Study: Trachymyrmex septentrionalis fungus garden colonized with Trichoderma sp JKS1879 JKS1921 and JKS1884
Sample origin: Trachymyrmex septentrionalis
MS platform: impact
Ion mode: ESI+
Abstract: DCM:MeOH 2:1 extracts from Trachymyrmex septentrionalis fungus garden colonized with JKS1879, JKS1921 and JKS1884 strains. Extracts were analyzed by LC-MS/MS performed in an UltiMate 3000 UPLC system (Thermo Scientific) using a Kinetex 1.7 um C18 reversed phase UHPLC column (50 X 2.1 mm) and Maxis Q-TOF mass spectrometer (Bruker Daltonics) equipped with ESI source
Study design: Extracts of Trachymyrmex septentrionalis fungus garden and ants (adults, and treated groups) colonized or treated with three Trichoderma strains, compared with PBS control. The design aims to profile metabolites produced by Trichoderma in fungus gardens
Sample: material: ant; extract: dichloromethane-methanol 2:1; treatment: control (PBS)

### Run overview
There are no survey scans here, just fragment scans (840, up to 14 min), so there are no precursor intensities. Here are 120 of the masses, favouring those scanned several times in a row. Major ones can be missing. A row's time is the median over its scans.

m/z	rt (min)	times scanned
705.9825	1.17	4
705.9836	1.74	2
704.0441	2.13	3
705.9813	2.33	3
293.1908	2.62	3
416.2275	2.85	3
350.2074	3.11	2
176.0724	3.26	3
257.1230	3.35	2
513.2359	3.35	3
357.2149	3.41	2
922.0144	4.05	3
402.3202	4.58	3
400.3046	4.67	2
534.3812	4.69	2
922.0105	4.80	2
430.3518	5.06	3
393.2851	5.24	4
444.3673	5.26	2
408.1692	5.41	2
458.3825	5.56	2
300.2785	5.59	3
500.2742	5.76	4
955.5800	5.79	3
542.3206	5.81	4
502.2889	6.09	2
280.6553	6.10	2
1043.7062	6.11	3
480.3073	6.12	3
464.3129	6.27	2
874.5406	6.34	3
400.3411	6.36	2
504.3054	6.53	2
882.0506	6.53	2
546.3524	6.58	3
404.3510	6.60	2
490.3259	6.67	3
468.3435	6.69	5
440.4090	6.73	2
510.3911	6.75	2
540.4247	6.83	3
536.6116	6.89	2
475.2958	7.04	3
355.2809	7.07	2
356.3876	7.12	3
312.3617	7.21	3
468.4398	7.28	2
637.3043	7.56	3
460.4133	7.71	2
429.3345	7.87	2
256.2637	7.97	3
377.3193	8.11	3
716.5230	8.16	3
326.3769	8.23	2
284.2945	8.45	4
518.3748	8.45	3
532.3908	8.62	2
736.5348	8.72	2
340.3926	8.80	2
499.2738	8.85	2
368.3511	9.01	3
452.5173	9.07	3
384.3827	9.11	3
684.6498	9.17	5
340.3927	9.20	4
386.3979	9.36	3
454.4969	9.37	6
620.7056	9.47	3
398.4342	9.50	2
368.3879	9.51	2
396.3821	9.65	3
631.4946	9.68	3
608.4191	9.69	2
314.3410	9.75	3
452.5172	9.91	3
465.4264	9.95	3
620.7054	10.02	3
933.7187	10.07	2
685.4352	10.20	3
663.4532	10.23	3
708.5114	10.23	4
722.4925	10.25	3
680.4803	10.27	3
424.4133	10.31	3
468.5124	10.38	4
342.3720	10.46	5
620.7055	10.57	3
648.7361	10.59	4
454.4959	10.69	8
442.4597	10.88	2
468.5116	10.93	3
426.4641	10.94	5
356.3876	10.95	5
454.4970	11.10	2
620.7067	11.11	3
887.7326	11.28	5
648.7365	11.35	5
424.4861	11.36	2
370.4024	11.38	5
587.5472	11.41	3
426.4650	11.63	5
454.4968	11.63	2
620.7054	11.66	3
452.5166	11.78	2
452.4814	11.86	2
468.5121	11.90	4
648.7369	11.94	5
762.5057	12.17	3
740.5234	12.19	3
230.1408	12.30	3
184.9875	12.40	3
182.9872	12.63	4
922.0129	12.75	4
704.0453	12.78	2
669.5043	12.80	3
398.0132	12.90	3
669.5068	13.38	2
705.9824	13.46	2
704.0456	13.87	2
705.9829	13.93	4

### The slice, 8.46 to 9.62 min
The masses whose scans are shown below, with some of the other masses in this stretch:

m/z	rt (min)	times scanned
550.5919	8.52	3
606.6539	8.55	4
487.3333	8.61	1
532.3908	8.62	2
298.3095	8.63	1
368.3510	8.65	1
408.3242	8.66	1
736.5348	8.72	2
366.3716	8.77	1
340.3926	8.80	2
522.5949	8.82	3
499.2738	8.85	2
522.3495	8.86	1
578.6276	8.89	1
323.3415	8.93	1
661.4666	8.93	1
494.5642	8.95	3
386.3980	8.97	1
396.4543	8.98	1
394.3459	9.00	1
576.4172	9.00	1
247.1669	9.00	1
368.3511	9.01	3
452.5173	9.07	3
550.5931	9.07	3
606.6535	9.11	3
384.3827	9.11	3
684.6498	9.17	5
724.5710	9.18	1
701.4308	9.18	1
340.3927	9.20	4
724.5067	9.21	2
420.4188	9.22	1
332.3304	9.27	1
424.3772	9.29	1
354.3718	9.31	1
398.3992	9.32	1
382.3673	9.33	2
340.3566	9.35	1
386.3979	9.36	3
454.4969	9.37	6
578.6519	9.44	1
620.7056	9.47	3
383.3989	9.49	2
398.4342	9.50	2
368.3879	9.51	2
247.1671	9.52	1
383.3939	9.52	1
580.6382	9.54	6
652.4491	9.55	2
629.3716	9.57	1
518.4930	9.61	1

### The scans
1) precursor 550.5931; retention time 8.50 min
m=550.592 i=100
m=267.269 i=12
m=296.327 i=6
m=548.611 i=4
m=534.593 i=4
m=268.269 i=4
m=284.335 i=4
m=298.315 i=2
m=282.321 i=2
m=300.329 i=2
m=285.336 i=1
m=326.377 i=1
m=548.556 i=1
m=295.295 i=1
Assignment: Best ion formula, uncertain: C37H76NO+. A better scan would help confirm this.

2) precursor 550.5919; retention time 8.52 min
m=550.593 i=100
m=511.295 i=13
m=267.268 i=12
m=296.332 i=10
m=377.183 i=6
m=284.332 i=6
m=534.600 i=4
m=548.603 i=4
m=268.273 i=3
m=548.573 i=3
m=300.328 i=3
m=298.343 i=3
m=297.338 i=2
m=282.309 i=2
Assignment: Best ion formula, uncertain: C37H76NO+.

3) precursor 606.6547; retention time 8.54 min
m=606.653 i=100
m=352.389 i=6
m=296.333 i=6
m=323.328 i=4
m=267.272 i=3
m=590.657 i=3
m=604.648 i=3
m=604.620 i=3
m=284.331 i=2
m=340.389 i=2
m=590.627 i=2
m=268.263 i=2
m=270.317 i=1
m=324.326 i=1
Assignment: Best ion formula, uncertain: C41H84NO+. A better scan would help confirm this.

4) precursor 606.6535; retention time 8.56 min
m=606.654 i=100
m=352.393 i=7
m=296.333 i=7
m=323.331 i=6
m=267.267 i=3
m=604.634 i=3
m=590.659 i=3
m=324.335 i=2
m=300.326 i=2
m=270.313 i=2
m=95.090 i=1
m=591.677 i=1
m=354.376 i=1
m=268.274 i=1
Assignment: Best ion formula, uncertain: C41H84NO+.

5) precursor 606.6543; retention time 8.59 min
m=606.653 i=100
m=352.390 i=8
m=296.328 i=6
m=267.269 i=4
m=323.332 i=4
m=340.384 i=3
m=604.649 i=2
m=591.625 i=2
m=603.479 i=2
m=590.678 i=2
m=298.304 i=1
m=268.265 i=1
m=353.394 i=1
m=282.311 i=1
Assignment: Best ion formula, uncertain: C41H84NO+. A better scan would help confirm this.

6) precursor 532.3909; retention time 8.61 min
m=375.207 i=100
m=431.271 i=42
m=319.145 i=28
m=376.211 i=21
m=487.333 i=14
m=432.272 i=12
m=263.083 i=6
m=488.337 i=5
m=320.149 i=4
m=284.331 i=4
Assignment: Best ion formula, uncertain: C32H55NO3P+. A better scan would help confirm this.

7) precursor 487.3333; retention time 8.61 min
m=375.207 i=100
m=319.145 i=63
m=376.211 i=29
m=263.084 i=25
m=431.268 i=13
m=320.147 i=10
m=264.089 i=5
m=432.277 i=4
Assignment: Best ion formula, uncertain: C30H48O3P+. A better scan would help confirm this.

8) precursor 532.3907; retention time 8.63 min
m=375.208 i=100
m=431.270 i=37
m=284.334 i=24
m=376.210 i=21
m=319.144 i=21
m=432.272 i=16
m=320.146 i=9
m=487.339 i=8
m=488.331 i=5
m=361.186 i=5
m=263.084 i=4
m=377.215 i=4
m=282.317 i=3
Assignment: Ion formula C32H55NO3P+; adduct and structure open. (p = 0.92). Likely class: Benzene and substituted derivatives.
Annotated peaks: 488.331 C29H47NO3P+ (C3H8 lost); 487.339 C30H48O3P+ (C2H7N lost); 375.208 C22H32O3P+; 284.334 C19H42N+; 263.084 C14H16O3P+

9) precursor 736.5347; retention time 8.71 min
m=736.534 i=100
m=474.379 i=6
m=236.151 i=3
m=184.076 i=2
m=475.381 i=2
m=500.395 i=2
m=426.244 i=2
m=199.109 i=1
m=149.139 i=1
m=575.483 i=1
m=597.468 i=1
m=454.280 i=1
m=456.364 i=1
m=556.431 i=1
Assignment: By mass alone: 149.139 C5H17N4O+. No formula scored well. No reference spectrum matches.

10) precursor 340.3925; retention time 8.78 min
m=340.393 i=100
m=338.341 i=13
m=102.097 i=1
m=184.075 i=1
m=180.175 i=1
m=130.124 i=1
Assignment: Best ion formula, uncertain: C23H50N+. A better scan would help confirm this.

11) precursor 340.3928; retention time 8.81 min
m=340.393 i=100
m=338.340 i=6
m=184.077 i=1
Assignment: Best ion formula, uncertain: C23H50N+. A better scan would help confirm this.

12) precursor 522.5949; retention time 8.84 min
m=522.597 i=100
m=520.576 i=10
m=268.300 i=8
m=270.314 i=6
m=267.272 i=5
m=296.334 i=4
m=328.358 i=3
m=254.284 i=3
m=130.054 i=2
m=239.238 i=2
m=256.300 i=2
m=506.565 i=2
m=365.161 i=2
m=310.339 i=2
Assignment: Best ion formula, uncertain: C36H76N+.

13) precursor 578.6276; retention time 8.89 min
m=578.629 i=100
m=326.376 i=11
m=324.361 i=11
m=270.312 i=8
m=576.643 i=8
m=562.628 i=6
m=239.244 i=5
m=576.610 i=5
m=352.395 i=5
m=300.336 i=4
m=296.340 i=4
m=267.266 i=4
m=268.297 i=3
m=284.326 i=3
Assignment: No formula scored well. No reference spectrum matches.

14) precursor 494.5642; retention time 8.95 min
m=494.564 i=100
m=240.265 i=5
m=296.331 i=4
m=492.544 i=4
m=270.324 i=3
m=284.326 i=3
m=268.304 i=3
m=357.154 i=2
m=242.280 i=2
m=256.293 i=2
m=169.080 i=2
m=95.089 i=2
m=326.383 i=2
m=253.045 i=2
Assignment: Best ion formula, uncertain: C34H72N+.

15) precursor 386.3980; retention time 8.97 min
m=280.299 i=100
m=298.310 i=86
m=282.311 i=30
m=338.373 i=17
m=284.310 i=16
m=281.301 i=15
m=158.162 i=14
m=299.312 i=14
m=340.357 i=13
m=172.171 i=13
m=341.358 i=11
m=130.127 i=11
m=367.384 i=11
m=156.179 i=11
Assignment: Best ion formula, uncertain: C24H52NO2+. Much of the strong signal is not assigned to this ion.

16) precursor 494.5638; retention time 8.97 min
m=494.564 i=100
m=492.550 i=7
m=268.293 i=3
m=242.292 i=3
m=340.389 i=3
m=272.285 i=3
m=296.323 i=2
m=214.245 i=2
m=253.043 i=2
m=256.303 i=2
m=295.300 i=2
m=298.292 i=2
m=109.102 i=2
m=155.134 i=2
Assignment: Best ion formula, uncertain: C34H72N+.

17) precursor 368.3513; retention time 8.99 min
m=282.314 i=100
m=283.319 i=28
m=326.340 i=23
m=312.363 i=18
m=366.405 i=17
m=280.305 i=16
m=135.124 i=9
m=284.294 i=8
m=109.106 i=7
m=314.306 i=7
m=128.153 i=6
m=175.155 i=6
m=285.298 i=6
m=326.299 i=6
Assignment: Ion formula C23H46NO2+; adduct and structure open.

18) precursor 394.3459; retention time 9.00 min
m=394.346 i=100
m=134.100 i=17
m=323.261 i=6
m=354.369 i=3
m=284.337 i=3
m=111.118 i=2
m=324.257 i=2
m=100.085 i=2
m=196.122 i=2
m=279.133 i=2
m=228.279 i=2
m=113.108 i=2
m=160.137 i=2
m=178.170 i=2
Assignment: Best ion formula, uncertain: C28H44N+.

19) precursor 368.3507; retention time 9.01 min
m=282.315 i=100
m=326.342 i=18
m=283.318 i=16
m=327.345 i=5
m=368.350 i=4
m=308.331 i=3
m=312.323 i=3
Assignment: Ion formula C23H46NO2+; adduct and structure open. (p = 0.99).
Annotated peaks: 368.350 C23H46NO2+ precursor; 326.342 C21H44NO+ (C2H2O lost); 282.315 C19H40N+ (C4H6O2 lost)

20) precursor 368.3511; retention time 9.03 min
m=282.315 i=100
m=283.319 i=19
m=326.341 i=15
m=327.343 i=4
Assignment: Ion formula C23H46NO2+; adduct and structure open. (p = 0.99).
Annotated peaks: 326.341 C21H44NO+ (C2H2O lost); 282.315 C19H40N+ (C4H6O2 lost)

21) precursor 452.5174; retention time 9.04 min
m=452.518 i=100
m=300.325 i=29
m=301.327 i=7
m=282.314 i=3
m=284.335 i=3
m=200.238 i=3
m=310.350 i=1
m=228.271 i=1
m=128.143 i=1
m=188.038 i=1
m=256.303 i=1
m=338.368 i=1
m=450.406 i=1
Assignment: Best ion formula, uncertain: C31H66N+.

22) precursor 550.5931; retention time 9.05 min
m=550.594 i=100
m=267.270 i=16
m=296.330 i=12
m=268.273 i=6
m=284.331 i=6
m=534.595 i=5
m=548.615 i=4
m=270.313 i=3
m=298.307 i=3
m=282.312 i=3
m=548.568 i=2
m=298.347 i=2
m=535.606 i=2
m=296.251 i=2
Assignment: Best ion formula, uncertain: C37H76NO+. A better scan would help confirm this.

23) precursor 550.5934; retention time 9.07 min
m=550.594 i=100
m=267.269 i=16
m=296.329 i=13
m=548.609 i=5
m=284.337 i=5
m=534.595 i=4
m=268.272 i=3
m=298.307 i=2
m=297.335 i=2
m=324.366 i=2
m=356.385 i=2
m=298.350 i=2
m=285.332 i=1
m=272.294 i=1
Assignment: Best ion formula, uncertain: C37H76NO+. A better scan would help confirm this.

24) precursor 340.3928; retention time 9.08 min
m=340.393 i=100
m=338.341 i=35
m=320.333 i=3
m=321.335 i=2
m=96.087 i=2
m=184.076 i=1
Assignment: Best ion formula, uncertain: C23H50N+. A better scan would help confirm this.

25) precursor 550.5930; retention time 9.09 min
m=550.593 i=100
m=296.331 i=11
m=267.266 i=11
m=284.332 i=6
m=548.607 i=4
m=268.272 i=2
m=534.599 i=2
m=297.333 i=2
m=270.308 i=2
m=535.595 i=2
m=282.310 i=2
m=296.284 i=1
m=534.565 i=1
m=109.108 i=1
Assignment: Best ion formula, uncertain: C37H76NO+. A better scan would help confirm this.

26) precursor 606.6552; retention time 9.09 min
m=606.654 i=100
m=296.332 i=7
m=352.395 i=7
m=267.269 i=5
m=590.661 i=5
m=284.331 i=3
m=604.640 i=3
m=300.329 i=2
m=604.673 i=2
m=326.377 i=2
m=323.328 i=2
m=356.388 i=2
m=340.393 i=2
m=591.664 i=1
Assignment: Ranked ion formulas (unconfirmed): C41H84NO+ 0.60. If C41H84NO+: assigned ions: 352.395 C24H50N+, 340.393 C23H50N+, 300.329 C19H42NO+, 296.332 C20H42N+, 284.331 C19H42N+, 267.269 C18H35O+. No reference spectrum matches.

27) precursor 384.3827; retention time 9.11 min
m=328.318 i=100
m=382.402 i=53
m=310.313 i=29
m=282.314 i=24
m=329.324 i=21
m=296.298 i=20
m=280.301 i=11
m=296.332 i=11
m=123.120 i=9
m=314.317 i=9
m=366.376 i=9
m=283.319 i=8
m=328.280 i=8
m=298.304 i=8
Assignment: Ion formula C24H50NO2+; adduct and structure open.

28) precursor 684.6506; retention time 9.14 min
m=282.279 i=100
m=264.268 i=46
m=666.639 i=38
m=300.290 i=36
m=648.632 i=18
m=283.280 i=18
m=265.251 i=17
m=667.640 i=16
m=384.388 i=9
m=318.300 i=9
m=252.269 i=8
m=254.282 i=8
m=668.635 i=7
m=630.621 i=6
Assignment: Tentatively the lipid Cer 42:0;O4 (C42H85NO5, [M+H]+). (p = 0.53).
Annotated peaks: 666.639 C42H84NO4+ (H2O lost); 648.632 C42H82NO3+ (2 H2O lost); 630.621 C42H80NO2+ (3 H2O lost); 384.388 C24H50NO2+; 318.300 C18H40NO3+; 300.290 C18H38NO2+; 282.279 C18H36NO+; 252.269 C17H34N+

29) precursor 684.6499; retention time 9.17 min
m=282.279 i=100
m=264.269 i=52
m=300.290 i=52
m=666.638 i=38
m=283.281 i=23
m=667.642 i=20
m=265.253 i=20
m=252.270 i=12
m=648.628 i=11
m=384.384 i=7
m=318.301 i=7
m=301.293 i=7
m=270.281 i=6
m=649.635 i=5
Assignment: Tentatively the lipid Cer 42:0;O4 (C42H85NO5, [M+H]+). (p = 0.53).
Annotated peaks: 666.638 C42H84NO4+ (H2O lost); 648.628 C42H82NO3+ (2 H2O lost); 384.384 C24H50NO2+; 318.301 C18H40NO3+; 300.290 C18H38NO2+; 282.279 C18H36NO+; 270.281 C17H36NO+; 265.253 C18H33O+; 264.269 C18H34N+; 252.270 C17H34N+

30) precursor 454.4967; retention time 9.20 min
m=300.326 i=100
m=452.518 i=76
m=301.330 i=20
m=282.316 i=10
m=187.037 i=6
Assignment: Best ion formula, uncertain: C30H64NO+. (p = 0.81).
Annotated peaks: 300.326 C19H42NO+; 282.316 C19H40N+

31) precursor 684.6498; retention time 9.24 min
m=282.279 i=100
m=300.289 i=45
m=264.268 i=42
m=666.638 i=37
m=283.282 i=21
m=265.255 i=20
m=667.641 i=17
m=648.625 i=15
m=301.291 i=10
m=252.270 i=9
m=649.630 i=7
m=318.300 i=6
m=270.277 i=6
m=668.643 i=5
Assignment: Tentatively the lipid Cer 42:0;O4 (C42H85NO5, [M+H]+). (p = 0.53).
Annotated peaks: 666.638 C42H84NO4+ (H2O lost); 318.300 C18H40NO3+; 300.289 C18H38NO2+; 282.279 C18H36NO+; 265.255 C18H33O+; 264.268 C18H34N+; 252.270 C17H34N+

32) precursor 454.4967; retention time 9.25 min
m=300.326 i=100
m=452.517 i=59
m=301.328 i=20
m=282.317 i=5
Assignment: Best ion formula, uncertain: C30H64NO+. (p = 0.81).
Annotated peaks: 300.326 C19H42NO+; 282.317 C19H40N+

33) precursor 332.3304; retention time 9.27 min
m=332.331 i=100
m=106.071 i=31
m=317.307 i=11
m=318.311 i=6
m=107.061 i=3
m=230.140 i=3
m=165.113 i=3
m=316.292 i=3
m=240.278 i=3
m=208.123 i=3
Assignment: Ion formula C23H42N+; adduct and structure open. A better scan would help confirm this.

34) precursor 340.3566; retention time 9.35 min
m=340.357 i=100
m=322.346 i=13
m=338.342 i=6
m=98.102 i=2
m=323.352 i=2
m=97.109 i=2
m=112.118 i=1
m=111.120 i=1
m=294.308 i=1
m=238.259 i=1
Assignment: C22H46NO+; most likely C22H45NO as [M+H]+. No structure assigned. (p = 0.90).
Annotated peaks: 340.357 C22H46NO+ precursor; 322.346 C22H44N+ (H2O lost)
Ranked candidates for C22H45NO [M+H]+: 2-[[(Z)-icos-11-enyl]amino]ethanol, CCCCCCCCC=CCCCCCCCCCCNCCO: 28%; 3-(nonadec-1-enylamino)propan-1-ol, CCCCCCCCCCCCCCCCCC=CNCCCO: 6%; CCCCCCCCCCCCCCCCC1CCC(O)C(C)N1 (in silico): 3%; none of these: 63%

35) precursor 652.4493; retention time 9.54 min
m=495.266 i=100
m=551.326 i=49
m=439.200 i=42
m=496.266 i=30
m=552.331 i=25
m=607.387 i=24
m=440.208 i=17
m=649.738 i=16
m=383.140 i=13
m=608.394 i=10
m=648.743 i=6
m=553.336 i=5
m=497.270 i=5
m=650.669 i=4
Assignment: Ranked ion formulas (unconfirmed): C33H67NO9P+ 0.08. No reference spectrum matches.

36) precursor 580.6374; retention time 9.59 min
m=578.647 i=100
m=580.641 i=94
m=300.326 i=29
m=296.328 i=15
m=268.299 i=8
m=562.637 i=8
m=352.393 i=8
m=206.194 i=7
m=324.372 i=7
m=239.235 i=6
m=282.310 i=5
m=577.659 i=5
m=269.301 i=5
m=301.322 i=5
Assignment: Best ion formula, uncertain: C39H82NO+. A better scan would help confirm this.

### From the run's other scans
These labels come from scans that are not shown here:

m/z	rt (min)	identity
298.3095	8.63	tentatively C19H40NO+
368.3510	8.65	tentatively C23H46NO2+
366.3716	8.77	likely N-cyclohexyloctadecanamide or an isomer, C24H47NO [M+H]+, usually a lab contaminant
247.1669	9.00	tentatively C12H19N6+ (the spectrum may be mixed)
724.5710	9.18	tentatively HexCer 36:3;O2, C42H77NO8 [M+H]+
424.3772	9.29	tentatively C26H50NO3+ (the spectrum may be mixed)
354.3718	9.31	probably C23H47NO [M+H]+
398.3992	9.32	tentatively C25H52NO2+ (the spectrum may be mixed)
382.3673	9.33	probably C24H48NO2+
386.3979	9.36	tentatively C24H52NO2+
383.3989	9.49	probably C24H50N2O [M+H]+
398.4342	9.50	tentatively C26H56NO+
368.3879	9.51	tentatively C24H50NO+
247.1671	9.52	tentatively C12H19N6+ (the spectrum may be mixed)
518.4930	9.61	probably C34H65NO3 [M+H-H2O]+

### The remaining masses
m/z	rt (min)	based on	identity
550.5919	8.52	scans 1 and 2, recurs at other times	tentatively C37H76NO+ (perhaps background, or a peak's tail)
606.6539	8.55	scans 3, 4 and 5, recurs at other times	tentatively C41H84NO+ (perhaps background, or a peak's tail)
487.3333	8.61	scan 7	tentatively C30H48O3P+
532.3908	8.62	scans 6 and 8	tentatively C32H55NO3P+
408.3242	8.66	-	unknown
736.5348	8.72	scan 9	unknown
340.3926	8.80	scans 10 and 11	tentatively C23H50N+
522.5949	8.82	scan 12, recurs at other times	tentatively C36H76N+ (perhaps background, or a peak's tail)
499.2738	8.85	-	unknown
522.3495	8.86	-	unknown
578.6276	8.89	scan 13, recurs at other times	unknown (perhaps background, or a peak's tail)
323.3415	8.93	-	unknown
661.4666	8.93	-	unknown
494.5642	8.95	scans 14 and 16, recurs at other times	tentatively C34H72N+ (perhaps background, or a peak's tail)
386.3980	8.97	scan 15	tentatively C24H52NO2+ (the spectrum may be mixed)
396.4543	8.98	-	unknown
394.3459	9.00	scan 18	tentatively C28H44N+
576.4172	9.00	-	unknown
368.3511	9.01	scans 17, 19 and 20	probably C23H46NO2+
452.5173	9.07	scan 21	tentatively C31H66N+
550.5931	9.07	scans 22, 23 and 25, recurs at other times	tentatively C37H76NO+ (perhaps background, or a peak's tail)
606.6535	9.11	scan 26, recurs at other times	unknown (perhaps background, or a peak's tail)
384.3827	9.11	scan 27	probably C24H50NO2+
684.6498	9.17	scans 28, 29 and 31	tentatively Cer 42:0;O4, C42H85NO5 [M+H]+
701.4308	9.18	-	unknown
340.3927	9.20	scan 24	tentatively C23H50N+
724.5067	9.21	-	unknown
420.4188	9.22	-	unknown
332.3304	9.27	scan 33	probably C23H42N+
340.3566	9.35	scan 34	probably C22H45NO [M+H]+
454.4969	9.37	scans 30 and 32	tentatively C30H64NO+
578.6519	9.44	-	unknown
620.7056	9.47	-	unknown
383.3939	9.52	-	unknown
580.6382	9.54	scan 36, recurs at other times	tentatively C39H82NO+ (perhaps background, or a peak's tail)
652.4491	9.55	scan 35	unknown
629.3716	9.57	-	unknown